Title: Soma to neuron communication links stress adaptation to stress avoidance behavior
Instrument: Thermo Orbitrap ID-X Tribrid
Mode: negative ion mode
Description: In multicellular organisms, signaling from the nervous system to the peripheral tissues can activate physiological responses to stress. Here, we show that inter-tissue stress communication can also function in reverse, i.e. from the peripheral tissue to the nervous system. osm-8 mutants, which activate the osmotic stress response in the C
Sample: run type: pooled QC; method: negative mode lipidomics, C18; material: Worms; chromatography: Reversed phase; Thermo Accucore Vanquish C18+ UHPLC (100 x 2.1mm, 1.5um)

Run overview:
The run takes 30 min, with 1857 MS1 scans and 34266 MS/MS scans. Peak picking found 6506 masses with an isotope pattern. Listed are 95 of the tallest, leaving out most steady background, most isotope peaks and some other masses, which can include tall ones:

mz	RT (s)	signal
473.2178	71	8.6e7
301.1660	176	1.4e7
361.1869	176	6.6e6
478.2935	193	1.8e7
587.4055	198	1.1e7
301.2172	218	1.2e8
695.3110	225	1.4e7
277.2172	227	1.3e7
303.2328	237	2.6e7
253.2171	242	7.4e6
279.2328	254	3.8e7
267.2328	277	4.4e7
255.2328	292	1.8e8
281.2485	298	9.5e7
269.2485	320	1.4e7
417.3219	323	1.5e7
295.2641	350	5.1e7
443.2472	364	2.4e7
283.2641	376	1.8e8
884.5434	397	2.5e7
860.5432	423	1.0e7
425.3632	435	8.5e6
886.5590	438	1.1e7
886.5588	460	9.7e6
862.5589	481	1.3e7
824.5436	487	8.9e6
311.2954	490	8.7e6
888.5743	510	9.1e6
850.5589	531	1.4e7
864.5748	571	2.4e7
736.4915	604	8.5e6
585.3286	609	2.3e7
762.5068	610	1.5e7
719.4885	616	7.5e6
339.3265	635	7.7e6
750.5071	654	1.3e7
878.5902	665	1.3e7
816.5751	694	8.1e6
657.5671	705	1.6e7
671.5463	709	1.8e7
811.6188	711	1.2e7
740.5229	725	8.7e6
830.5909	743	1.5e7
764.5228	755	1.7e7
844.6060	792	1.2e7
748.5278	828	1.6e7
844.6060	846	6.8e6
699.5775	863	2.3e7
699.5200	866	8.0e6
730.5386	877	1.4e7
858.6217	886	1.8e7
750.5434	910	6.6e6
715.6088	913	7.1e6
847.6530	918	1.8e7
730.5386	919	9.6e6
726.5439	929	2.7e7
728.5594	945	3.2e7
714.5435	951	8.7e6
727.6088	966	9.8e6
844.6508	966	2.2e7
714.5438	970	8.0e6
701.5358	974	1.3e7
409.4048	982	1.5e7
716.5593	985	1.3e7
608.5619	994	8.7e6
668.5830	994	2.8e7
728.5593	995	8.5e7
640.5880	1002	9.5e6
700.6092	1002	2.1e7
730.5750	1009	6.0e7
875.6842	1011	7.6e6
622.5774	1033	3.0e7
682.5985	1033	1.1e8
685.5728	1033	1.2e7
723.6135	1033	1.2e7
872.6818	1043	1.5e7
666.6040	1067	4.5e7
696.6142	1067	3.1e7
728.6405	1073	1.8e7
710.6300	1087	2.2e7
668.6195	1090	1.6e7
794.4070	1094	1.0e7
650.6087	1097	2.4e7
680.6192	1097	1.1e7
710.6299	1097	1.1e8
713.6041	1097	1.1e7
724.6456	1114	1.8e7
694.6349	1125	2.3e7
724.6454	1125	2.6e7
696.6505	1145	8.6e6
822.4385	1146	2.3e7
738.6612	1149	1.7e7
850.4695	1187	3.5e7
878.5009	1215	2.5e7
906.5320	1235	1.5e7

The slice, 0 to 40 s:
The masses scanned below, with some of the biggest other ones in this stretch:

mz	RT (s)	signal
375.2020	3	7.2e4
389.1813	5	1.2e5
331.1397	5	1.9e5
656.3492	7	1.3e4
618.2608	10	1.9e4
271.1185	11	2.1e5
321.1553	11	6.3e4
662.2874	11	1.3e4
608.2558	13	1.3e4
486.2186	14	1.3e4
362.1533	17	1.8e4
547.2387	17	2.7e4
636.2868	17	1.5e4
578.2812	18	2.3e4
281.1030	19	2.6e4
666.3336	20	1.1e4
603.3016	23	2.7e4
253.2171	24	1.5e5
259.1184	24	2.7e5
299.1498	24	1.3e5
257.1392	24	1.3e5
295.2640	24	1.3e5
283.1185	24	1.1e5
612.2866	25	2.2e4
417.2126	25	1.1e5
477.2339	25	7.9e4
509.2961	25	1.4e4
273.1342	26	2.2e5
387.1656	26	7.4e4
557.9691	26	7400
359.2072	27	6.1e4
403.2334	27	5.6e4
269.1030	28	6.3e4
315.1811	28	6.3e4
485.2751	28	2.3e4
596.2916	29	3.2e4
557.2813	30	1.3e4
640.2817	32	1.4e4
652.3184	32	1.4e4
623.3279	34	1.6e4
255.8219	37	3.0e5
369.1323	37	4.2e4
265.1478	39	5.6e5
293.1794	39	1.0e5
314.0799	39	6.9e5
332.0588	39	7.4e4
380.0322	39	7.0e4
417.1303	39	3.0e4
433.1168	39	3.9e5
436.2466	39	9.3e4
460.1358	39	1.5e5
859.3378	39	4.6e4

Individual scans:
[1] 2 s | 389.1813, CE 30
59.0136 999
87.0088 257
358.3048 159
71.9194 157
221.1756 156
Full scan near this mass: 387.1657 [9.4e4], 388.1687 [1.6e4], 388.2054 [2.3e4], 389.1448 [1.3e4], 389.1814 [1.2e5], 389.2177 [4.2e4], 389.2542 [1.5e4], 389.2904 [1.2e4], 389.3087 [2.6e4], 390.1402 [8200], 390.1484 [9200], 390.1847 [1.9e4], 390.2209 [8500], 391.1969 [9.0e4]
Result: Tentative composition C18H29O9-.
Peaks: 221.1756 = C11H25O4- | 87.0088 = C3H3O3- | 59.0136 = C2H3O2-

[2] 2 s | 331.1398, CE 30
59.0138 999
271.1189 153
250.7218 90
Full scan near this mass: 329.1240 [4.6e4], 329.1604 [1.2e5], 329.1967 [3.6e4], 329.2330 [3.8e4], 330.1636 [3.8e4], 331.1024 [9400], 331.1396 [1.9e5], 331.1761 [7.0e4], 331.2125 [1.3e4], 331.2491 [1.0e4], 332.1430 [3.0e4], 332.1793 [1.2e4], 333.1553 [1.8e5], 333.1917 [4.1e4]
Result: Composition C15H23O8-; not identified further.
Peaks: 271.1189 = C13H19O6- | 59.0138 = C2H3O2-

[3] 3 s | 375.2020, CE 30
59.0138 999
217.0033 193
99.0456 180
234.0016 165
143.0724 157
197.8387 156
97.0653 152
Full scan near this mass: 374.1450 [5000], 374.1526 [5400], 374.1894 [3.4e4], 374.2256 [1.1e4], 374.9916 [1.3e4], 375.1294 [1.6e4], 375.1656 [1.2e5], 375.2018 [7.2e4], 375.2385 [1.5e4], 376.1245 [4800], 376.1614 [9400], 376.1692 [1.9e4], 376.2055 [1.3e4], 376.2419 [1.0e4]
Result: Composition C18H31O8-; not identified further.
Peaks: 99.0456 = C5H7O2- | 97.0653 = C6H9O- | 59.0138 = C2H3O2-

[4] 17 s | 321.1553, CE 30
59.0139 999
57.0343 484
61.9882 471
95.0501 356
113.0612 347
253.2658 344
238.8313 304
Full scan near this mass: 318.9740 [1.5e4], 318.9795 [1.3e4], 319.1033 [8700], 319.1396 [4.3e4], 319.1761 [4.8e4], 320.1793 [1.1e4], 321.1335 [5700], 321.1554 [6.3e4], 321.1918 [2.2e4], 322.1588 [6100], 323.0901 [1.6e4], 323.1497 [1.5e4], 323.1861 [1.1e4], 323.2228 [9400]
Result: Composition C14H25O8-; not identified further.
Peaks: 113.0612 = C6H9O2- | 95.0501 = C6H7O- | 59.0139 = C2H3O2- | 57.0343 = C3H5O-

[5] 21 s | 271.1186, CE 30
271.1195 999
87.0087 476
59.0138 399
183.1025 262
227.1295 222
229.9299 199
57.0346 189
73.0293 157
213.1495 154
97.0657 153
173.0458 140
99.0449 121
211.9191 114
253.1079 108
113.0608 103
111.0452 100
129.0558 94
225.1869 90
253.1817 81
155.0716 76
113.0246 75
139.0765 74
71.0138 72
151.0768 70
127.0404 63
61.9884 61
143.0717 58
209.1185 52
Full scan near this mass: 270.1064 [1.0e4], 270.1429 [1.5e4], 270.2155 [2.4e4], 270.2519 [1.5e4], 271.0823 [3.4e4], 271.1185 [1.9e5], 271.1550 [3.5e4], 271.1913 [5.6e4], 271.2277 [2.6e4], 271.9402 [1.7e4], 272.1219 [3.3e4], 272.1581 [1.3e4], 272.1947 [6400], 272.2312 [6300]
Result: Composition C13H19O6-; not identified further.
Peaks: 271.1195 = precursor | 253.1079 = C13H17O5- | 227.1295 = C12H19O4- | 209.1185 = C12H17O3- | 183.1025 = C10H15O3- | 173.0458 = C7H9O5- | 155.0716 = C8H11O3- | 151.0768 = C9H11O2- | 143.0717 = C7H11O3- | 139.0765 = C8H11O2- | 129.0558 = C6H9O3- | 127.0404 = C6H7O3- | 113.0608 = C6H9O2- | 113.0246 = C5H5O3- | 111.0452 = C6H7O2- | 99.0449 = C5H7O2- | 97.0657 = C6H9O- | 87.0087 = C3H3O3- | 73.0293 = C3H5O2- | 71.0138 = C3H3O2- | 59.0138 = C2H3O2- | 57.0346 = C3H5O-

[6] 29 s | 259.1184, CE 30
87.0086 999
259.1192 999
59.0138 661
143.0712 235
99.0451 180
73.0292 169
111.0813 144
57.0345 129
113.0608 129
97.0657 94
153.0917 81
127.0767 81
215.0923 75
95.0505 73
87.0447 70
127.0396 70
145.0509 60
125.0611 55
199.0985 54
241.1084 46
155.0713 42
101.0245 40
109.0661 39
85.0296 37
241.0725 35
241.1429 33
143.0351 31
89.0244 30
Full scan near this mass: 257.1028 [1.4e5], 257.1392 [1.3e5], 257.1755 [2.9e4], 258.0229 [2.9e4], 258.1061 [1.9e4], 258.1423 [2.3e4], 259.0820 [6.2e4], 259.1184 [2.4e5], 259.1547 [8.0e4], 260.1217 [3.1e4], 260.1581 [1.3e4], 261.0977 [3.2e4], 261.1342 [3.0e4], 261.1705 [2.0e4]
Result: Composition C12H19O6-; not identified further.
Peaks: 259.1192 = precursor | 241.1084 = C12H17O5- | 215.0923 = C10H15O5- | 199.0985 = C10H15O4- | 155.0713 = C8H11O3- | 153.0917 = C9H13O2- | 145.0509 = C6H9O4- | 143.0712 = C7H11O3- | 127.0767 = C7H11O2- | 127.0396 = C6H7O3- | 125.0611 = C7H9O2- | 113.0608 = C6H9O2- | 111.0813 = C7H11O- | 99.0451 = C5H7O2- | 97.0657 = C6H9O- | 95.0505 = C6H7O- | 87.0447 = C4H7O2- | 87.0086 = C3H3O3- | 73.0292 = C3H5O2- | 59.0138 = C2H3O2- | 57.0345 = C3H5O-

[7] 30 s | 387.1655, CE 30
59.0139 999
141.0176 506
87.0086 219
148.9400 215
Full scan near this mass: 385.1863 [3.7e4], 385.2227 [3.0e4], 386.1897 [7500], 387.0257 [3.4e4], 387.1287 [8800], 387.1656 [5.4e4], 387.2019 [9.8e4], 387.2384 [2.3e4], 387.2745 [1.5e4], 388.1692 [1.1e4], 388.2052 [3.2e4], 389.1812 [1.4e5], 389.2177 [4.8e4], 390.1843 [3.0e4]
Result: Composition C18H27O9-; not identified further.
Peaks: 87.0086 = C3H3O3- | 59.0139 = C2H3O2-

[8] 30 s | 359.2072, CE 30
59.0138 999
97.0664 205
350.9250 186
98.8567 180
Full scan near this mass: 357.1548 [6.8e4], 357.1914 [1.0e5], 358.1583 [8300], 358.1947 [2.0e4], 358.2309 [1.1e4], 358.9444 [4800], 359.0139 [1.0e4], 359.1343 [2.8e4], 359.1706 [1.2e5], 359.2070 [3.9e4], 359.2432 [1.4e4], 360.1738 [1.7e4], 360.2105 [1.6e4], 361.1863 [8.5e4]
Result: Composition C18H31O7-; not identified further.
Peaks: 97.0664 = C6H9O- | 59.0138 = C2H3O2-

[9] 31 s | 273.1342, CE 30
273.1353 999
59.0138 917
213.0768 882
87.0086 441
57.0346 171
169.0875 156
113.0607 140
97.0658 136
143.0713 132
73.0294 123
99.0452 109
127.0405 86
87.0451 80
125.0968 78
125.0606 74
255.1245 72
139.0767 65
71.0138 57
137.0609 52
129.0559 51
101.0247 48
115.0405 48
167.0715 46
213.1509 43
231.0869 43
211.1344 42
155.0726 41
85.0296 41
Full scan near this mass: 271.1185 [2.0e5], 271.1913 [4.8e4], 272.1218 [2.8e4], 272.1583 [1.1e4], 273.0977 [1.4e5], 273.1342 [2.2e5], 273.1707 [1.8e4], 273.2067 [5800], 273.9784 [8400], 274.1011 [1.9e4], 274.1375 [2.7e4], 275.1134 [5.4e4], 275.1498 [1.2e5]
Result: Composition C13H21O6-; not identified further.
Peaks: 273.1353 = precursor | 255.1245 = C13H19O5- | 231.0869 = C10H15O6- | 213.0768 = C10H13O5- | 211.1344 = C12H19O3- | 169.0875 = C9H13O3- | 167.0715 = C9H11O3- | 143.0713 = C7H11O3- | 139.0767 = C8H11O2- | 137.0609 = C8H9O2- | 129.0559 = C6H9O3- | 127.0405 = C6H7O3- | 125.0968 = C8H13O- | 125.0606 = C7H9O2- | 115.0405 = C5H7O3- | 113.0607 = C6H9O2- | 101.0247 = C4H5O3- | 99.0452 = C5H7O2- | 97.0658 = C6H9O- | 87.0451 = C4H7O2- | 87.0086 = C3H3O3- | 85.0296 = C4H5O2- | 73.0294 = C3H5O2- | 71.0138 = C3H3O2- | 59.0138 = C2H3O2- | 57.0346 = C3H5O-

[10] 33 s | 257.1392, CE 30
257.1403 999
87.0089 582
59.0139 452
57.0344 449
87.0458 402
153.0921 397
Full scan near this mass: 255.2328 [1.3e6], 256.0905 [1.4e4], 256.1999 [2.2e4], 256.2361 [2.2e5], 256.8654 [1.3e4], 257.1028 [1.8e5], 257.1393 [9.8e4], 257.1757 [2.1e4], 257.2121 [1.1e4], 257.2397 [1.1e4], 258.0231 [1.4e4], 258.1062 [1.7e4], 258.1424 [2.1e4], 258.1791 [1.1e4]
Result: C13H21O5-; most likely C13H22O5 as [M-H]-. No structure assigned. The spectrum may be mixed.
Peaks: 257.1403 = precursor | 153.0921 = C9H13O2- | 87.0458 = C4H7O2- | 87.0089 = C3H3O3- | 59.0139 = C2H3O2- | 57.0344 = C3H5O-

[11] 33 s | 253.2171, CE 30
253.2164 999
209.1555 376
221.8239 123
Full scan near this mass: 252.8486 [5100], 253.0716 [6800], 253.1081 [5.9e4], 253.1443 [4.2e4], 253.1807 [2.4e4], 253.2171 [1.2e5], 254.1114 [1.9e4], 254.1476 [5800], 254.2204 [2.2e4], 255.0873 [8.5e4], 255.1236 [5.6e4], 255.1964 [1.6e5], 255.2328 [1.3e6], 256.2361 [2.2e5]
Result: Composition C16H29O2-; not identified further. This scan alone may not settle the call. The spectrum may be mixed.
Peaks: 253.2164 = precursor | 209.1555 = C13H21O2-

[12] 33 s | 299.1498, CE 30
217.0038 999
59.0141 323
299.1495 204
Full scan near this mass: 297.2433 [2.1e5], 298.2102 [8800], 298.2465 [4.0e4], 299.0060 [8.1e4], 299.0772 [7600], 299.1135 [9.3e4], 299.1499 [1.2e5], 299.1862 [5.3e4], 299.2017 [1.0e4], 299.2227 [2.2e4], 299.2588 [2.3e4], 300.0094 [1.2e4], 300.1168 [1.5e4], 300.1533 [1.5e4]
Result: Tentative composition C15H23O6-. This ion alone may not settle the call. The spectrum may be mixed.

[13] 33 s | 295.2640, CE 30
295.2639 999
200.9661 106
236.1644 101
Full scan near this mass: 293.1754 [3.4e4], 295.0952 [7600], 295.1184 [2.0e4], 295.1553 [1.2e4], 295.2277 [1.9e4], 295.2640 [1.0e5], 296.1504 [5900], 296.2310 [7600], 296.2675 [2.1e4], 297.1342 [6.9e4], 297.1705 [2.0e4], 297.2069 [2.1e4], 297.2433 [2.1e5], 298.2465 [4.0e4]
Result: Tentative composition C19H35O2-. This scan alone may not settle the call.

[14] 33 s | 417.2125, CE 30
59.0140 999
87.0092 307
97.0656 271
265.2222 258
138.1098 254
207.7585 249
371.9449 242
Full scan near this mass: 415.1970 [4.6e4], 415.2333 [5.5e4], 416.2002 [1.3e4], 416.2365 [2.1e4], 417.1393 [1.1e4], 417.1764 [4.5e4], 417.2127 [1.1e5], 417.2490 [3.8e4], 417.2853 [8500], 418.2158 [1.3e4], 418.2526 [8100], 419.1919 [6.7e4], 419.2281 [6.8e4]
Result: Tentative composition C20H33O9-.
Peaks: 97.0656 = C6H9O- | 87.0092 = C3H3O3- | 59.0140 = C2H3O2-

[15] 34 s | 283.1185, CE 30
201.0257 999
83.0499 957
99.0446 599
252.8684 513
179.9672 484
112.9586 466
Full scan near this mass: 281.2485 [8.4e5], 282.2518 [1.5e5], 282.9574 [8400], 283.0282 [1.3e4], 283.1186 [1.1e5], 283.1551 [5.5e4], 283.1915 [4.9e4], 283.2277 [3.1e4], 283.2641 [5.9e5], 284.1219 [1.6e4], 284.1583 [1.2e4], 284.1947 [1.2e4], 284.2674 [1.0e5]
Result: Tentative composition C14H19O6-. This scan alone may not settle the call. The spectrum may be mixed.

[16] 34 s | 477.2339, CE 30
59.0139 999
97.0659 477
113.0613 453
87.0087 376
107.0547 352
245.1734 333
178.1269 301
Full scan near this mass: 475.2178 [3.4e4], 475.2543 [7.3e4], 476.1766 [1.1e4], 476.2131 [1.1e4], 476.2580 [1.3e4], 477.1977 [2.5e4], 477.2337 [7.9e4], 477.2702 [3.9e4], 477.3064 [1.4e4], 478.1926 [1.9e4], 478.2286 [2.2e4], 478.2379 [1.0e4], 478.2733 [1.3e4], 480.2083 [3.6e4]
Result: Tentative composition C22H37O11-.
Peaks: 113.0613 = C6H9O2- | 97.0659 = C6H9O- | 87.0087 = C3H3O3- | 59.0139 = C2H3O2-

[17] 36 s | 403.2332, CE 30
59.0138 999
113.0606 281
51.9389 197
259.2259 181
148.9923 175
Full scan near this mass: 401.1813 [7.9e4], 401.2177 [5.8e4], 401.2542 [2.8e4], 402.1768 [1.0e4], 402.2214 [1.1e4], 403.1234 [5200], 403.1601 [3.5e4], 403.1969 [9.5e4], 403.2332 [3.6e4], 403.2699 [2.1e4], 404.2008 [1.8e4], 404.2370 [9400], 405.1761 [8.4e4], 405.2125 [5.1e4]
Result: Composition C20H35O8-; not identified further.
Peaks: 113.0606 = C6H9O2- | 59.0138 = C2H3O2-

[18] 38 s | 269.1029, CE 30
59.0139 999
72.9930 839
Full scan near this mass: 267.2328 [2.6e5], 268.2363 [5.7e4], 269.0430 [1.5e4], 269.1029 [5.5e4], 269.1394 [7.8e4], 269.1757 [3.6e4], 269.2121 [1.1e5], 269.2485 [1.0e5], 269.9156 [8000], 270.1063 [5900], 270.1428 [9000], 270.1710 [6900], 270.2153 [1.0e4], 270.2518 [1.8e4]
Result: Tentative composition C13H17O6-. The spectrum may be mixed.
Peaks: 72.9930 = C2HO3- | 59.0139 = C2H3O2-

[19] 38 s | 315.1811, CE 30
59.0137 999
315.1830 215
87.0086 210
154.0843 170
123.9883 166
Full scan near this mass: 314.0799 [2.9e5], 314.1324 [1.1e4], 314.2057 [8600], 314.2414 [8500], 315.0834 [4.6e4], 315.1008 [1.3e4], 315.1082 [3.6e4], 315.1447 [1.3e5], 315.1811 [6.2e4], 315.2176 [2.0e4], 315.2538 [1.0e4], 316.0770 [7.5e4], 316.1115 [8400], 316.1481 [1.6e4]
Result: Tentative composition C16H27O6-. The spectrum may be mixed.
Peaks: 315.1830 = precursor | 87.0086 = C3H3O3- | 59.0137 = C2H3O2-

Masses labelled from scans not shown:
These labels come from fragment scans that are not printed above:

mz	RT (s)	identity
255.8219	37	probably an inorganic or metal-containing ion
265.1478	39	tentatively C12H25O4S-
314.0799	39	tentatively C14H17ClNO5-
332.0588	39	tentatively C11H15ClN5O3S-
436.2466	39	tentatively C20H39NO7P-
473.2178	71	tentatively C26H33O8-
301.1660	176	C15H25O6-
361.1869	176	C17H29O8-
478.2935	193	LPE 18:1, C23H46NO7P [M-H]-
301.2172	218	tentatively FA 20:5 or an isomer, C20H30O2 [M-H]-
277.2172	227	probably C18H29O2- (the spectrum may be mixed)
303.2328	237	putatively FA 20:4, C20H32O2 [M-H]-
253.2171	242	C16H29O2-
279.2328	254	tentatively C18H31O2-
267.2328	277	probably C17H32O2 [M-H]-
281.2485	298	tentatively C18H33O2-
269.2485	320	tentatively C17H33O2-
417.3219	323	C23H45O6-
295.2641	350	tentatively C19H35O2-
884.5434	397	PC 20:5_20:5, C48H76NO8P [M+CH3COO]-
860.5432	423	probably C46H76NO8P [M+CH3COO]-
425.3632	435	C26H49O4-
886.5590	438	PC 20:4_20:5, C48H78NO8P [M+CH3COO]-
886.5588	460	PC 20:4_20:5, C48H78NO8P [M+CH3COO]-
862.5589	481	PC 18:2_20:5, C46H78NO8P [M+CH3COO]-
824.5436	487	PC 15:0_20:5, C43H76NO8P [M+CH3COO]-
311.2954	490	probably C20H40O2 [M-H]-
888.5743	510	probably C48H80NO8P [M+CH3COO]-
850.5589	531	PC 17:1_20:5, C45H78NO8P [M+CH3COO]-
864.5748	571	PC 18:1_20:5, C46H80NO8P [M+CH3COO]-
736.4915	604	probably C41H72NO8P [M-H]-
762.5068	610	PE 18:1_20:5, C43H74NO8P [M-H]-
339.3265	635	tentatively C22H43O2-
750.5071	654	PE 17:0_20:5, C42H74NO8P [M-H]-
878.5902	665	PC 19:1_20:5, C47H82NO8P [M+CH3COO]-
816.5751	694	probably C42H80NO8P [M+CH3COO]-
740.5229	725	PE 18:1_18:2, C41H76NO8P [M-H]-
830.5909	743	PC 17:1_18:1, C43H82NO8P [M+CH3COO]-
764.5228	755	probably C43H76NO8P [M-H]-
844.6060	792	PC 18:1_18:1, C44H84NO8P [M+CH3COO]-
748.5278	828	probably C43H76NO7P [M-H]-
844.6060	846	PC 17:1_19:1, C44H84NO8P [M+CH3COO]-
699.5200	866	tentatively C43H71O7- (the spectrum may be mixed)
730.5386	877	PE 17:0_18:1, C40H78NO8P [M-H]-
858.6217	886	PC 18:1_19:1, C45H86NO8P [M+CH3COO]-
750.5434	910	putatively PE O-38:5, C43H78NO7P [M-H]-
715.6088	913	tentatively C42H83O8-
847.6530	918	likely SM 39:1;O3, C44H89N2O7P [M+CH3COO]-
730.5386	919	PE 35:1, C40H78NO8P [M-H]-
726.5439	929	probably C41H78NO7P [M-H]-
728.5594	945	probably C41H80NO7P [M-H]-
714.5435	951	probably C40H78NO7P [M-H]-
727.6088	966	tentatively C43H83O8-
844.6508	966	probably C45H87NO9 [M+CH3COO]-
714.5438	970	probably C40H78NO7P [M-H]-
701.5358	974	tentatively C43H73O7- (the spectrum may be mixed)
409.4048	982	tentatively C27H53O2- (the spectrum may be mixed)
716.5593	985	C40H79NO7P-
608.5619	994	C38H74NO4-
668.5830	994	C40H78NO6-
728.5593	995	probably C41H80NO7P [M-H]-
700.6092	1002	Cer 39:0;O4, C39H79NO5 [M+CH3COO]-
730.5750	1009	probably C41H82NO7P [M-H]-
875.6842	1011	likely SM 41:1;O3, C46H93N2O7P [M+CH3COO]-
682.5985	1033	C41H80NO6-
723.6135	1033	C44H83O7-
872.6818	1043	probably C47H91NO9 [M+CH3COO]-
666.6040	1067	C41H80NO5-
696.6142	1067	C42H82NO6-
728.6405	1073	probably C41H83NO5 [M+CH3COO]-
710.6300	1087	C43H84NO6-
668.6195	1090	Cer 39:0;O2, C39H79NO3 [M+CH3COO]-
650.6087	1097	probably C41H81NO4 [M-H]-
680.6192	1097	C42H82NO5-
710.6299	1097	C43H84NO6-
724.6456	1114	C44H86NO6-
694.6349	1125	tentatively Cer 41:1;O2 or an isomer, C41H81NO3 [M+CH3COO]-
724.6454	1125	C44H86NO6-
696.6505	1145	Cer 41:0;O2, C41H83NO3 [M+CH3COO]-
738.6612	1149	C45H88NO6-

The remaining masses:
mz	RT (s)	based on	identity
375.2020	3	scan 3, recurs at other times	C18H31O8- (perhaps background, or a peak's tail)
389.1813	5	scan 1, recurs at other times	tentatively C18H29O9- (perhaps background, or a peak's tail)
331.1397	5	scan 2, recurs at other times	C15H23O8- (perhaps background, or a peak's tail)
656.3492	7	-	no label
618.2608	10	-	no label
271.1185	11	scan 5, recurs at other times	C13H19O6- (perhaps background, or a peak's tail)
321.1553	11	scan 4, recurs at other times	C14H25O8- (perhaps background, or a peak's tail)
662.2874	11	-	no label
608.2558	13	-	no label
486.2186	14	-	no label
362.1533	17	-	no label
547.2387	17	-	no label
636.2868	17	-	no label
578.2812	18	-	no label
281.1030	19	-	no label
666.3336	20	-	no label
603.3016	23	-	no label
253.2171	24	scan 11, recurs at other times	probably C16H29O2- (the spectrum may be mixed) (perhaps background, or a peak's tail)
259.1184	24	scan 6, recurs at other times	C12H19O6- (perhaps background, or a peak's tail)
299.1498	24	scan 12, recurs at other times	tentatively C15H23O6- (the spectrum may be mixed) (perhaps background, or a peak's tail)
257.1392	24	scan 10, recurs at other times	probably C13H22O5 [M-H]- (the spectrum may be mixed) (perhaps background, or a peak's tail)
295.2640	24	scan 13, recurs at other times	tentatively C19H35O2- (perhaps background, or a peak's tail)
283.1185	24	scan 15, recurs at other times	tentatively C14H19O6- (the spectrum may be mixed) (perhaps background, or a peak's tail)
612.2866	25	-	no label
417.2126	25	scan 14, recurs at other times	tentatively C20H33O9- (perhaps background, or a peak's tail)
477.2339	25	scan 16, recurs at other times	tentatively C22H37O11- (perhaps background, or a peak's tail)
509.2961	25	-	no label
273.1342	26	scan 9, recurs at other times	C13H21O6- (perhaps background, or a peak's tail)
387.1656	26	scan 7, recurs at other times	C18H27O9- (perhaps background, or a peak's tail)
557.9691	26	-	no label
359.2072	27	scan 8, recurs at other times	C18H31O7- (perhaps background, or a peak's tail)
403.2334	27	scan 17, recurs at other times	C20H35O8- (perhaps background, or a peak's tail)
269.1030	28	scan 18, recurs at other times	tentatively C13H17O6- (the spectrum may be mixed) (perhaps background, or a peak's tail)
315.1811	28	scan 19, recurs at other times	tentatively C16H27O6- (the spectrum may be mixed) (perhaps background, or a peak's tail)
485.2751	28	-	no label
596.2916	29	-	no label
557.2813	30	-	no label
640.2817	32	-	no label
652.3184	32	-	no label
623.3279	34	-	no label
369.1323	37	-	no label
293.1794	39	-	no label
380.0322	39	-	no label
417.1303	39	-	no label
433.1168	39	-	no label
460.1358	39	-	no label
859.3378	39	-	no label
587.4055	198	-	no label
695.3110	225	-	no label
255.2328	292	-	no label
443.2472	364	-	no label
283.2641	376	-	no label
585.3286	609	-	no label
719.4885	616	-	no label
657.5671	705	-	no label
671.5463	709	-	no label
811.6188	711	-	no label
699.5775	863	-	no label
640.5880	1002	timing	probably [M-H]- of the molecule that gives 700.6092 (Cer 39:0;O4)
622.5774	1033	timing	probably [M-H]- of the molecule that gives 682.5985 (C39H77NO4)
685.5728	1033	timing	probably [M+NO3]- of the molecule that gives 682.5985 (C39H77NO4)
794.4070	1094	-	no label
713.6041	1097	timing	probably [M+NO3]- of the molecule that gives 650.6087 (C41H81NO4)
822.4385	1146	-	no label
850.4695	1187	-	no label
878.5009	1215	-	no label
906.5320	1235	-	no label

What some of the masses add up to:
- At 1002 s, 2 masses probably come from one molecule, Cer 39:0;O4 (C39H79NO5): 700.6092 [M+CH3COO]- and 640.5880 [M-H]-.
- At 1033 s, 3 masses probably come from one molecule, C39H77NO4: 682.5985 [M+CH3COO]-, 622.5774 [M-H]- and 685.5728 [M+NO3]-.
- At 1097 s, 2 masses probably come from one molecule, C41H81NO4: 650.6087 [M-H]- and 713.6041 [M+NO3]-.